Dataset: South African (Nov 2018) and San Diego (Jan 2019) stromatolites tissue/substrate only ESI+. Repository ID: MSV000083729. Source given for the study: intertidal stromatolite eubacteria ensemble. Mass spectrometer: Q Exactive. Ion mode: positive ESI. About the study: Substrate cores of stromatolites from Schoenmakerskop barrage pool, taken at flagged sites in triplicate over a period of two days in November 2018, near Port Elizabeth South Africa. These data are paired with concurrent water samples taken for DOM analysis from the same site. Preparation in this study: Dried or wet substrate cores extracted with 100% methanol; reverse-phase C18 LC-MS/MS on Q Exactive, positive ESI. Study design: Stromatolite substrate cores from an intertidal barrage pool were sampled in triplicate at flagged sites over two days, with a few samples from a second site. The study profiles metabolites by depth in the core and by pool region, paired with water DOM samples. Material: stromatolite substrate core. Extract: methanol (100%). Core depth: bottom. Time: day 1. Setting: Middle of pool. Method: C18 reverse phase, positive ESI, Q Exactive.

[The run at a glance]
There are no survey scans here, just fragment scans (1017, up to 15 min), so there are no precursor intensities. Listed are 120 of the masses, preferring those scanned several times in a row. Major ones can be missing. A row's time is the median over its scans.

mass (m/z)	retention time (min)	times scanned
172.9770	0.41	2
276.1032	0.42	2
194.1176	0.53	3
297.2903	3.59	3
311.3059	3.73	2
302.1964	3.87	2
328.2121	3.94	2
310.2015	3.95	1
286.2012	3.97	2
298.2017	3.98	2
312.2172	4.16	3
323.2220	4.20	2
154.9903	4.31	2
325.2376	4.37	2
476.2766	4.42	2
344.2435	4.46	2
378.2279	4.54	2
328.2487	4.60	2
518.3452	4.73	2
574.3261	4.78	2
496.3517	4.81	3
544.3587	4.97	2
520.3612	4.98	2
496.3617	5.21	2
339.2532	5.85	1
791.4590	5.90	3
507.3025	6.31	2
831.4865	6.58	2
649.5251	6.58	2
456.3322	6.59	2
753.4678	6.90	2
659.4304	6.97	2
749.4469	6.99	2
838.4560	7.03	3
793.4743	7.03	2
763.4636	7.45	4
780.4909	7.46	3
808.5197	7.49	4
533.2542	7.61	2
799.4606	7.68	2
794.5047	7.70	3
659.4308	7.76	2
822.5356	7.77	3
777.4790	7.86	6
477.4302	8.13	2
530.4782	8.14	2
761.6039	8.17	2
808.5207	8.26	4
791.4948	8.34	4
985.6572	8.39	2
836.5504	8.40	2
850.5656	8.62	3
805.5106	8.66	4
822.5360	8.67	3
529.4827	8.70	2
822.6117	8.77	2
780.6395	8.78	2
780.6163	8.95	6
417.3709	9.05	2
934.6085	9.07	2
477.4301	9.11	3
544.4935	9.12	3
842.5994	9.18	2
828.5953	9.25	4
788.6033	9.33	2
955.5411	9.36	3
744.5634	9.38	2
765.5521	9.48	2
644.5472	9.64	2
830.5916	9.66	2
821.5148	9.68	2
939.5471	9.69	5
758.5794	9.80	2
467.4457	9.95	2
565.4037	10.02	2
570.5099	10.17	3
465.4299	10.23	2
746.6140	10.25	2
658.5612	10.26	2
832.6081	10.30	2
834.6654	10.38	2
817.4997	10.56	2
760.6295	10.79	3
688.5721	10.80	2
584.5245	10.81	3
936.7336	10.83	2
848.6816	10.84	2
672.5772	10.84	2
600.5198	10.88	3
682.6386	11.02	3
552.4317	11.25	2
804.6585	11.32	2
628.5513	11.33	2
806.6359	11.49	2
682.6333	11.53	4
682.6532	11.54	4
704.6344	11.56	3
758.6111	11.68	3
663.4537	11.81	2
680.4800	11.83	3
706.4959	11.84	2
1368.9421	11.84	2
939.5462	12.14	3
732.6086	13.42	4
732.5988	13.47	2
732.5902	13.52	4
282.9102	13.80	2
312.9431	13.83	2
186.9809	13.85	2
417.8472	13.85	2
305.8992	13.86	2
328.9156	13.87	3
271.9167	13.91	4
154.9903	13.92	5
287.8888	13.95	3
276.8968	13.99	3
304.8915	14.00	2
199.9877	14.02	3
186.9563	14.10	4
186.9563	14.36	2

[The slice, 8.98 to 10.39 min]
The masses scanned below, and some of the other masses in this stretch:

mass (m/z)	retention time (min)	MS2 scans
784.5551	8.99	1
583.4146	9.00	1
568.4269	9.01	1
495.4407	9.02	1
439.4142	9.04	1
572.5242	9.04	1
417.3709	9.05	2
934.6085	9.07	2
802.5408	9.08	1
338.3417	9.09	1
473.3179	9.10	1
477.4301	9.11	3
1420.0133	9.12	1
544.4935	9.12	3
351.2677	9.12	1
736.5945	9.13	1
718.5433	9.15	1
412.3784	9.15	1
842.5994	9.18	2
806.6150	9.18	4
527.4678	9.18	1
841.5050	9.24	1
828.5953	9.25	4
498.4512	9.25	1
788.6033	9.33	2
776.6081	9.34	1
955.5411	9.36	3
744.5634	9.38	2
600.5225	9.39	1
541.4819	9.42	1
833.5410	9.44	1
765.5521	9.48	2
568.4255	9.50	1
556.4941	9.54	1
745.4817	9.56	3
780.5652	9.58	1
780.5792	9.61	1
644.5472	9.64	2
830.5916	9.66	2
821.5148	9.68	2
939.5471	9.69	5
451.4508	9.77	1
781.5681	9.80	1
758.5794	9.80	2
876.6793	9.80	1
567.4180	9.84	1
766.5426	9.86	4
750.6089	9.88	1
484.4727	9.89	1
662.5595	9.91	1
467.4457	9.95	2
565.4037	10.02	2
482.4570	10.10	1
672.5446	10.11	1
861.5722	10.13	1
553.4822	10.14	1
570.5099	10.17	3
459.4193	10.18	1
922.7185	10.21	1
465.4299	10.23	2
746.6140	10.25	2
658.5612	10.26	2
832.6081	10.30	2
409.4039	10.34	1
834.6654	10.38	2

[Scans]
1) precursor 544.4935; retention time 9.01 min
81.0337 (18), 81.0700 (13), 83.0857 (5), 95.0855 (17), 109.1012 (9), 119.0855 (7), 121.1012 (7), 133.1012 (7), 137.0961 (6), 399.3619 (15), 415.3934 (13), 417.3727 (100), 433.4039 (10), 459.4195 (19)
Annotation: Likely formula C32H62O5 ([M+NH4]+, ion C32H66NO5+). Much of the strong signal is not assigned to this ion.

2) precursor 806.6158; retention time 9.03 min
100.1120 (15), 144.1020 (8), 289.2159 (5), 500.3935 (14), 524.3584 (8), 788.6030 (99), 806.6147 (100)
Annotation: Losses from the precursor: H2O to 788.6030. By mass alone: 144.1020 C7H14NO2+, 100.1120 C6H14N+. Formula: undetermined. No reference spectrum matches.

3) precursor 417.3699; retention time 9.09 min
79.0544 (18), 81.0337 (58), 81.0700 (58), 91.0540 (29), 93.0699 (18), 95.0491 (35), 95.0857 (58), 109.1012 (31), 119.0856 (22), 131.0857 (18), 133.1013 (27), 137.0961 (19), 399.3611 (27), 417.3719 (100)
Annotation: A weak lead: FA 28:4, C28H48O2, [M+H]+.
Peak assignments: 417.3719 = C28H49O2+ precursor; 399.3611 = C28H47O+; 137.0961 = C9H13O+; 133.1013 = C10H13+; 131.0857 = C10H11+; 119.0856 = C9H11+; 109.1012 = C8H13+; 95.0857 = C7H11+; 95.0491 = C6H7O+; 93.0699 = C7H9+; 91.0540 = C7H7+; 81.0700 = C6H9+; 81.0337 = C5H5O+; 79.0544 = C6H7+

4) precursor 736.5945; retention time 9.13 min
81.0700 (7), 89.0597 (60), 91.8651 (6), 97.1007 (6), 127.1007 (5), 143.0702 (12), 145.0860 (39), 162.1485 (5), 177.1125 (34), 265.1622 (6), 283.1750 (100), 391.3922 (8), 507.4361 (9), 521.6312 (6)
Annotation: Candidate ion formulas, none certain: C40H82NO10+, score 0.78. Assuming C40H82NO10+: fragments: 391.3922 C27H51O+, 283.1750 C12H27O7+, 162.1485 C8H20NO2+, 145.0860 C7H13O3+, 143.0702 C7H11O3+, 97.1007 C7H13+, 81.0700 C6H9+. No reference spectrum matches.

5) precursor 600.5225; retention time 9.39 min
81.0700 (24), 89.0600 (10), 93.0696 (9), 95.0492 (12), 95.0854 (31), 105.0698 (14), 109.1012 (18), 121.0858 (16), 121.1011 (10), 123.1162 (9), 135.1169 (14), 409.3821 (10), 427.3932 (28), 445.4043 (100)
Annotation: Tentative composition C35H70NO6+. A better scan would help confirm this.
Peak assignments: 135.1169 = C10H15+; 123.1162 = C9H15+; 121.1011 = C9H13+; 121.0858 = C5H13O3+; 109.1012 = C8H13+; 105.0698 = C8H9+; 95.0854 = C7H11+; 95.0492 = C6H7O+; 93.0696 = C7H9+; 81.0700 = C6H9+

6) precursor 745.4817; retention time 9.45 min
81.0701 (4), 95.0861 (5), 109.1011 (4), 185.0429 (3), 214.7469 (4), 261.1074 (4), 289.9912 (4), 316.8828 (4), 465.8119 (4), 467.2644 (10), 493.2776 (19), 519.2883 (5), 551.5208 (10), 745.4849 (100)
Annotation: By mass alone: 109.1011 C8H13+, 95.0861 C7H11+, 81.0701 C6H9+. Formula: undetermined. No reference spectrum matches.

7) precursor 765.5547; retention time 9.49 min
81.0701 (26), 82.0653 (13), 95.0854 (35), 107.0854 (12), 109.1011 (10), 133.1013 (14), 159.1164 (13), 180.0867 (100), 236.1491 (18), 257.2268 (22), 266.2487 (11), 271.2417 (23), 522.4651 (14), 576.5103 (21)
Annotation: By mass alone: 159.1164 C12H15+, 133.1013 C10H13+, 109.1011 C8H13+, 107.0854 C8H11+, 95.0854 C7H11+, 82.0653 C5H8N+, 81.0701 C6H9+. Formula: undetermined. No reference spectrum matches.

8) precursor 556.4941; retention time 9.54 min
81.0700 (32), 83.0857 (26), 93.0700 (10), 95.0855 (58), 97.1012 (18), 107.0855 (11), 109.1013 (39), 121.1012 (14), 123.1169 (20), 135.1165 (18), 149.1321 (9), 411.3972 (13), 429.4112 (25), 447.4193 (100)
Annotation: Tentative composition C33H66NO5+.
Peak assignments: 447.4193 = C30H55O2+; 429.4112 = C30H53O+; 411.3972 = C30H51+; 149.1321 = C11H17+; 135.1165 = C10H15+; 123.1169 = C9H15+; 121.1012 = C9H13+; 109.1013 = C8H13+; 107.0855 = C8H11+; 97.1012 = C7H13+; 95.0855 = C7H11+; 93.0700 = C7H9+; 83.0857 = C6H11+; 81.0700 = C6H9+

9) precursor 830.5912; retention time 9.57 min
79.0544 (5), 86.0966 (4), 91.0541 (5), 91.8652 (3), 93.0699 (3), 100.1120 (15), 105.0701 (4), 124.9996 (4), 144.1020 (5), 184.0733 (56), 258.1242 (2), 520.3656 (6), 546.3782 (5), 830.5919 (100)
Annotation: By mass alone: 144.1020 C7H14NO2+, 105.0701 C8H9+, 100.1120 C6H14N+, 93.0699 C7H9+, 91.0541 C7H7+, 86.0966 C5H12N+, 79.0544 C6H7+. Formula: undetermined. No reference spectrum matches.

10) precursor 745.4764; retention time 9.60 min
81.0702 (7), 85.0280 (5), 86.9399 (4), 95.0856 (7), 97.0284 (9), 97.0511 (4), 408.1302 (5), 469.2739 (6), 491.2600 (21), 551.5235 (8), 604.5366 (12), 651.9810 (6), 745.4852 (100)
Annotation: By mass alone: 97.0284 C5H5O2+, 95.0856 C7H11+, 85.0280 C4H5O2+, 81.0702 C6H9+. Formula: undetermined. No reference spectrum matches.

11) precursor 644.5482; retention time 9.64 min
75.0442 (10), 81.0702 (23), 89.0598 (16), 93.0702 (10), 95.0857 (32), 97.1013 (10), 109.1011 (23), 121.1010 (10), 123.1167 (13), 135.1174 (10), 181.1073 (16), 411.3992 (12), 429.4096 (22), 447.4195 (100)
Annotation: By mass alone: 135.1174 C10H15+, 123.1167 C9H15+, 121.1010 C9H13+, 109.1011 C8H13+, 97.1013 C7H13+, 95.0857 C7H11+, 93.0702 C7H9+, 89.0598 C4H9O2+, 81.0702 C6H9+, 75.0442 C3H7O2+. Commonly read as 89.0598 (polyethylene glycol unit), though other structures fit. Formula: undetermined. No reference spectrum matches.

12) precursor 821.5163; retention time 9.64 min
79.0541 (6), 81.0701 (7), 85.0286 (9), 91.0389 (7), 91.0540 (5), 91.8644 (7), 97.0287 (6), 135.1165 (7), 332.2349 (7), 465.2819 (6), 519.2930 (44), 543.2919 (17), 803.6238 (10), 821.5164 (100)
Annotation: By mass alone: 135.1165 C10H15+, 97.0287 C5H5O2+, 91.0540 C7H7+, 91.0389 C3H7O3+, 85.0286 C4H5O2+, 81.0701 C6H9+, 79.0541 C6H7+. Formula: undetermined. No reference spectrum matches.

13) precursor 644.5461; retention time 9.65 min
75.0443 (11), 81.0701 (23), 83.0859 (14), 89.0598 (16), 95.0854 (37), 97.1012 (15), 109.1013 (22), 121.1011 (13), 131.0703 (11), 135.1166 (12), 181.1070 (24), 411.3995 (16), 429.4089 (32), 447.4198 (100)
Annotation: By mass alone: 135.1166 C10H15+, 131.0703 C6H11O3+, 121.1011 C9H13+, 109.1013 C8H13+, 97.1012 C7H13+, 95.0854 C7H11+, 89.0598 C4H9O2+, 83.0859 C6H11+, 81.0701 C6H9+, 75.0443 C3H7O2+. Commonly read as 89.0598 (polyethylene glycol unit), though other structures fit. Formula: undetermined. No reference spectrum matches.

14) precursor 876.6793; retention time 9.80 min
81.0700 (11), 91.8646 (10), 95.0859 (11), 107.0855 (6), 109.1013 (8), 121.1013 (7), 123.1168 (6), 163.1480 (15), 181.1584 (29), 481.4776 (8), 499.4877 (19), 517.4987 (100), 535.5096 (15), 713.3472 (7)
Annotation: By mass alone: 163.1480 C12H19+, 123.1168 C9H15+, 121.1013 C9H13+, 109.1013 C8H13+, 107.0855 C8H11+, 95.0859 C7H11+, 81.0700 C6H9+. Formula: undetermined. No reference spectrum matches.

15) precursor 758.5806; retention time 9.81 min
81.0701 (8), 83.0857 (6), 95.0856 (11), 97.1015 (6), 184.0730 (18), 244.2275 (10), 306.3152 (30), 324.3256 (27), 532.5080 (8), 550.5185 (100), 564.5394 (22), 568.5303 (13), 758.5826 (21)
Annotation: By mass alone: 97.1015 C7H13+, 95.0856 C7H11+, 83.0857 C6H11+, 81.0701 C6H9+. Candidate ion formulas, none certain: C41H81N3O7P+, score 0.14. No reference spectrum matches.

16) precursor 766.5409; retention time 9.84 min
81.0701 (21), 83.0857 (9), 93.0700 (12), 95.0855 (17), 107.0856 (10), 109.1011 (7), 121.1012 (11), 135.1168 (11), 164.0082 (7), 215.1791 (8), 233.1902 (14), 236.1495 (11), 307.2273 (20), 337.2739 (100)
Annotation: Likely formula C43H76NO8P ([M+H]+, ion C43H77NO8P+). A better scan would help confirm this.
Peak assignments: 337.2739 = C21H37O3+; 307.2273 = C19H31O3+; 236.1495 = C10H22NO5+; 233.1902 = C16H25O+; 215.1791 = C16H23+; 135.1168 = C10H15+; 121.1012 = C9H13+; 109.1011 = C8H13+; 107.0856 = C8H11+; 95.0855 = C7H11+; 93.0700 = C7H9+; 83.0857 = C6H11+; 81.0701 = C6H9+

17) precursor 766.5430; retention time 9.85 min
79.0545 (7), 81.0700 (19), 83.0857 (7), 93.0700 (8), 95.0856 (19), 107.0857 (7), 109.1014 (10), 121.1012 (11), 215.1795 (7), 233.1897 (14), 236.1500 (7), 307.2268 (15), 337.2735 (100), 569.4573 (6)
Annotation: Tentative composition C43H77NO8P+. A better scan would help confirm this.
Peak assignments: 569.4573 = C37H61O4+; 337.2735 = C21H37O3+; 307.2268 = C19H31O3+; 236.1500 = C10H22NO5+; 233.1897 = C16H25O+; 215.1795 = C16H23+; 121.1012 = C9H13+; 109.1014 = C8H13+; 107.0857 = C8H11+; 95.0856 = C7H11+; 93.0700 = C7H9+; 83.0857 = C6H11+; 81.0700 = C6H9+; 79.0545 = C6H7+

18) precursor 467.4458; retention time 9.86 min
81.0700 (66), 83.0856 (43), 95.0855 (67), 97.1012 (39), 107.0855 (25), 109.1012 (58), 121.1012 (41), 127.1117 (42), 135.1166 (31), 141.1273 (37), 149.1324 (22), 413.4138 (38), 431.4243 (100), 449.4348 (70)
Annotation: Likely formula C30H58O3 ([M+H]+, ion C30H59O3+). Likely class: Fatty Acyls.
Peak assignments: 449.4348 = C30H57O2+; 431.4243 = C30H55O+; 413.4138 = C30H53+; 149.1324 = C11H17+; 141.1273 = C9H17O+; 135.1166 = C10H15+; 127.1117 = C8H15O+; 121.1012 = C9H13+; 109.1012 = C8H13+; 107.0855 = C8H11+; 97.1012 = C7H13+; 95.0855 = C7H11+; 83.0856 = C6H11+; 81.0700 = C6H9+

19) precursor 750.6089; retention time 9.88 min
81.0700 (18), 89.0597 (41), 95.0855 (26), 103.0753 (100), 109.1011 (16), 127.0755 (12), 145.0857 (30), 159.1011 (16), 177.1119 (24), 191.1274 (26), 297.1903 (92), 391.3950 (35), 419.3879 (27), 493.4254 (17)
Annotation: Likely formula C41H80O10 ([M+NH4]+, ion C41H84NO10+).
Peak assignments: 391.3950 = C27H51O+; 297.1903 = C13H29O7+; 191.1274 = C9H19O4+; 159.1011 = C8H15O3+; 145.0857 = C7H13O3+; 127.0755 = C7H11O2+; 109.1011 = C8H13+; 103.0753 = C5H11O2+; 95.0855 = C7H11+; 81.0700 = C6H9+

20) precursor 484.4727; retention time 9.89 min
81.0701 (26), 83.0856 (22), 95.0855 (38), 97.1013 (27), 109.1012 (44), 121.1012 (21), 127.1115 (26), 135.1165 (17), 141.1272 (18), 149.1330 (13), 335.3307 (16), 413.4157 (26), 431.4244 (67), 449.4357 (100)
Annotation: Appears at about the same time as scan 18, and the two masses fit one molecule, C30H58O3, as [M+H]+ there and [M+NH4]+ here. The ion is then C30H62NO3+.
Peak assignments: 449.4357 = C30H57O2+; 431.4244 = C30H55O+; 413.4157 = C30H53+; 149.1330 = C11H17+; 141.1272 = C9H17O+; 135.1165 = C10H15+; 127.1115 = C8H15O+; 121.1012 = C9H13+; 109.1012 = C8H13+; 97.1013 = C7H13+; 95.0855 = C7H11+; 83.0856 = C6H11+; 81.0701 = C6H9+

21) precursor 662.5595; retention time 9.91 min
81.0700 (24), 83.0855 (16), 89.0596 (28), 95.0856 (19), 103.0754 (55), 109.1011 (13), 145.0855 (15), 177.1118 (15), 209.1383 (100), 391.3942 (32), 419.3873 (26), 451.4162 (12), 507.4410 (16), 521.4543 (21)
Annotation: By mass alone: 109.1011 C8H13+, 103.0754 C5H11O2+, 95.0856 C7H11+, 89.0596 C4H9O2+, 83.0855 C6H11+, 81.0700 C6H9+. Commonly read as 89.0596 (polyethylene glycol unit), though other structures fit. Candidate ion formulas, none certain: C36H77N3O5P+, score 0.33. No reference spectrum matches.

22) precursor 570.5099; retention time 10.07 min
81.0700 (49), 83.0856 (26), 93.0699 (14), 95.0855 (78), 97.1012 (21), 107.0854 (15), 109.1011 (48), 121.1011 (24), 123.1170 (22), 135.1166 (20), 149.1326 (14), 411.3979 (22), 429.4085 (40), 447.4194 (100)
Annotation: Tentative composition C34H68NO5+. This ion alone may not settle the call.
Peak assignments: 149.1326 = C11H17+; 135.1166 = C10H15+; 123.1170 = C9H15+; 121.1011 = C9H13+; 109.1011 = C8H13+; 107.0854 = C8H11+; 97.1012 = C7H13+; 95.0855 = C7H11+; 93.0699 = C7H9+; 83.0856 = C6H11+; 81.0700 = C6H9+

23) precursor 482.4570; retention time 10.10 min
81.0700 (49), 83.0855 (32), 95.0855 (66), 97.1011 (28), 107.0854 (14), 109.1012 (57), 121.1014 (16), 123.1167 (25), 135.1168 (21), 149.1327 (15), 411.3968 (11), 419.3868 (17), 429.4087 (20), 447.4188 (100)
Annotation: Likely formula C30H56O3 ([M+NH4]+, ion C30H60NO3+).
Peak assignments: 447.4188 = C30H55O2+; 429.4087 = C30H53O+; 419.3868 = C28H51O2+; 411.3968 = C30H51+; 149.1327 = C11H17+; 135.1168 = C10H15+; 123.1167 = C9H15+; 121.1014 = C9H13+; 109.1012 = C8H13+; 107.0854 = C8H11+; 97.1011 = C7H13+; 95.0855 = C7H11+; 83.0855 = C6H11+; 81.0700 = C6H9+

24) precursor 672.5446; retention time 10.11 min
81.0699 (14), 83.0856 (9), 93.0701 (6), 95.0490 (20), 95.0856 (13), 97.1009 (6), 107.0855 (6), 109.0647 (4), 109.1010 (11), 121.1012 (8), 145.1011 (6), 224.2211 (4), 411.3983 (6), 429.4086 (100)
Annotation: By mass alone: 145.1011 C11H13+, 121.1012 C9H13+, 109.1010 C8H13+, 107.0855 C8H11+, 97.1009 C7H13+, 95.0856 C7H11+, 93.0701 C7H9+, 83.0856 C6H11+, 81.0699 C6H9+. Formula: undetermined. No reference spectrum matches.

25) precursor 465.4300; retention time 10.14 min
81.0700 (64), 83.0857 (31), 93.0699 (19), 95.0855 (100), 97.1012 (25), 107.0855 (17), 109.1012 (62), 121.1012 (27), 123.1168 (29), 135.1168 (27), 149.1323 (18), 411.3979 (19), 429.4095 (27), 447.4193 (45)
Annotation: Ion formula C30H57O3+; adduct and structure open. Likely class: Fatty Acyls.
Peak assignments: 447.4193 = C30H55O2+; 429.4095 = C30H53O+; 411.3979 = C30H51+; 149.1323 = C11H17+; 135.1168 = C10H15+; 123.1168 = C9H15+; 121.1012 = C9H13+; 109.1012 = C8H13+; 107.0855 = C8H11+; 97.1012 = C7H13+; 95.0855 = C7H11+; 93.0699 = C7H9+; 83.0857 = C6H11+; 81.0700 = C6H9+

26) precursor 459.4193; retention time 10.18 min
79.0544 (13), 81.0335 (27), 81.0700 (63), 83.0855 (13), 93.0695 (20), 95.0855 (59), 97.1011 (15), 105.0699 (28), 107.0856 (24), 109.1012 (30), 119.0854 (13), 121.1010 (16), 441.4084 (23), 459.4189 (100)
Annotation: Ion formula C31H55O2+; adduct and structure open.
Peak assignments: 459.4189 = C31H55O2+ precursor; 441.4084 = C31H53O+; 121.1010 = C9H13+; 119.0854 = C9H11+; 109.1012 = C8H13+; 107.0856 = C8H11+; 105.0699 = C8H9+; 97.1011 = C7H13+; 95.0855 = C7H11+; 93.0695 = C7H9+; 83.0855 = C6H11+; 81.0700 = C6H9+; 81.0335 = C5H5O+; 79.0544 = C6H7+

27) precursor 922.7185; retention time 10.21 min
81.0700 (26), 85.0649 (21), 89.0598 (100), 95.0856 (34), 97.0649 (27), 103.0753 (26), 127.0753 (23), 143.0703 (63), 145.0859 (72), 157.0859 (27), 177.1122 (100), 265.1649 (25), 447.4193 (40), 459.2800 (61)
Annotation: By mass alone: 157.0859 C8H13O3+, 145.0859 C7H13O3+, 143.0703 C7H11O3+, 127.0753 C7H11O2+, 103.0753 C5H11O2+, 97.0649 C6H9O+, 95.0856 C7H11+, 89.0598 C4H9O2+, 85.0649 C5H9O+, 81.0700 C6H9+. Commonly read as 89.0598 (polyethylene glycol unit), though other structures fit. Formula: undetermined. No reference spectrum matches.

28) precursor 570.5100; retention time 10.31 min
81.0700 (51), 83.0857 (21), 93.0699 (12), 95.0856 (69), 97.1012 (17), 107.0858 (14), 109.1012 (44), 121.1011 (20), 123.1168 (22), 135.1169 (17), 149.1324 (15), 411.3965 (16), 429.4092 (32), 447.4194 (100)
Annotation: Tentative composition C34H68NO5+. This ion alone may not settle the call.
Peak assignments: 149.1324 = C11H17+; 135.1169 = C10H15+; 123.1168 = C9H15+; 121.1011 = C9H13+; 109.1012 = C8H13+; 107.0858 = C8H11+; 97.1012 = C7H13+; 95.0856 = C7H11+; 93.0699 = C7H9+; 83.0857 = C6H11+; 81.0700 = C6H9+

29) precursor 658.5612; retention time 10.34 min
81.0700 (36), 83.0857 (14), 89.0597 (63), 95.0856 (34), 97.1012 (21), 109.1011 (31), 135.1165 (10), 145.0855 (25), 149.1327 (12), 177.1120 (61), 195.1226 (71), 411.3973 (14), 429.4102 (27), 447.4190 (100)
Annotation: Likely formula C38H72O7 ([M+NH4]+, ion C38H76NO7+).
Peak assignments: 195.1226 = C8H19O5+; 149.1327 = C11H17+; 145.0855 = C7H13O3+; 135.1165 = C10H15+; 109.1011 = C8H13+; 97.1012 = C7H13+; 95.0856 = C7H11+; 83.0857 = C6H11+; 81.0700 = C6H9+

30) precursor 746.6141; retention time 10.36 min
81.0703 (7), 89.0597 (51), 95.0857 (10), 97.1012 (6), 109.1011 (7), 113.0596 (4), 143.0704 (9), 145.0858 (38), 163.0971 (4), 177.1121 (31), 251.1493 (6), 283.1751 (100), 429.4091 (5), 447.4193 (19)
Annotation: Tentative composition C42H84NO9+.
Peak assignments: 283.1751 = C12H27O7+; 251.1493 = C11H23O6+; 163.0971 = C7H15O4+; 145.0858 = C7H13O3+; 143.0704 = C7H11O3+; 113.0596 = C6H9O2+; 109.1011 = C8H13+; 97.1012 = C7H13+; 95.0857 = C7H11+; 81.0703 = C6H9+

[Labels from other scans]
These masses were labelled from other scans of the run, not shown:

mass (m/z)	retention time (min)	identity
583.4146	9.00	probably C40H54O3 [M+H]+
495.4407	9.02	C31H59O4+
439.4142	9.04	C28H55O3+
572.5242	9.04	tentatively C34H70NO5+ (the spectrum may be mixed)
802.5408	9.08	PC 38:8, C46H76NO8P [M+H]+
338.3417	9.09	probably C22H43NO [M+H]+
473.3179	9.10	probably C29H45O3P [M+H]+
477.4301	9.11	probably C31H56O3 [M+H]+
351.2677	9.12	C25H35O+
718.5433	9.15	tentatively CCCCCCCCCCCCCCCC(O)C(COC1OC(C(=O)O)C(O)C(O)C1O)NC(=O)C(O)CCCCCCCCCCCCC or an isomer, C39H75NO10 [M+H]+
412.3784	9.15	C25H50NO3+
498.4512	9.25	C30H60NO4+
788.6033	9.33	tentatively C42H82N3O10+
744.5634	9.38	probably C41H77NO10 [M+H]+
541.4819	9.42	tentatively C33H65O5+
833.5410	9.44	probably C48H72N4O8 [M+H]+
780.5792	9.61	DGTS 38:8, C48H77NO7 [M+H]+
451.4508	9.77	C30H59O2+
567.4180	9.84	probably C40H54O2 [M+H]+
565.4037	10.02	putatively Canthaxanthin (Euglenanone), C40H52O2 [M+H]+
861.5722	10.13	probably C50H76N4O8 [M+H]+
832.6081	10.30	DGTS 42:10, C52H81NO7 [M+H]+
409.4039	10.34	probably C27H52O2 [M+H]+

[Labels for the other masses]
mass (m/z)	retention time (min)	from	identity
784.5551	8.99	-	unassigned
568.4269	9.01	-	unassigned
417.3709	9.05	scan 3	tentatively FA 28:4, C28H48O2 [M+H]+
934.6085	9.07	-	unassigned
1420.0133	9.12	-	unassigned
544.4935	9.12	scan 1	probably C32H62O5 [M+NH4]+ (the spectrum may be mixed)
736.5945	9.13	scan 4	unassigned
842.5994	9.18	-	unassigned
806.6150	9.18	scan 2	unassigned
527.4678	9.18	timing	probably [M+H]+ of the molecule that gives 544.4935 (C32H62O5)
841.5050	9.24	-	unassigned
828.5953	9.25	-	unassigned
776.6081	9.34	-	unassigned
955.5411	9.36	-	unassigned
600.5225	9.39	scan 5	tentatively C35H70NO6+
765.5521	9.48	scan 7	unassigned
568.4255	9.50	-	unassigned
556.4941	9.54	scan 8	tentatively C33H66NO5+
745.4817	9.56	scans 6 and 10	unassigned
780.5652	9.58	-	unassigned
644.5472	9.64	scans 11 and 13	unassigned
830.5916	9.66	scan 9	unassigned
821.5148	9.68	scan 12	unassigned
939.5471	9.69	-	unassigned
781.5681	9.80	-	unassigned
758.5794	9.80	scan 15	unassigned
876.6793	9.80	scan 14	unassigned
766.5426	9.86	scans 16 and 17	probably C43H76NO8P [M+H]+
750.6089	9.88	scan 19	probably C41H80O10 [M+NH4]+
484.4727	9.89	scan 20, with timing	probably [M+NH4]+ of the molecule that gives 467.4457 (C30H58O3)
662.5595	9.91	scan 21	unassigned
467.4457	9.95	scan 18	probably C30H58O3 [M+H]+
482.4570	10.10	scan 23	probably C30H56O3 [M+NH4]+
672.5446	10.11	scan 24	unassigned
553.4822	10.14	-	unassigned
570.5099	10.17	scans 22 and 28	tentatively C34H68NO5+
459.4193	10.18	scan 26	C31H55O2+
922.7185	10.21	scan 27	unassigned
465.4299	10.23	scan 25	C30H57O3+
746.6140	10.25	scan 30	tentatively C42H84NO9+
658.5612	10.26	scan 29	probably C38H72O7 [M+NH4]+
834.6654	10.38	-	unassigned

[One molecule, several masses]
- At 9.12 min, 2 masses probably come from one molecule, C32H62O5: 544.4935 [M+NH4]+ and 527.4678 [M+H]+.
- At 9.95 min, 2 masses probably come from one molecule, C30H58O3: 467.4457 [M+H]+ and 484.4727 [M+NH4]+.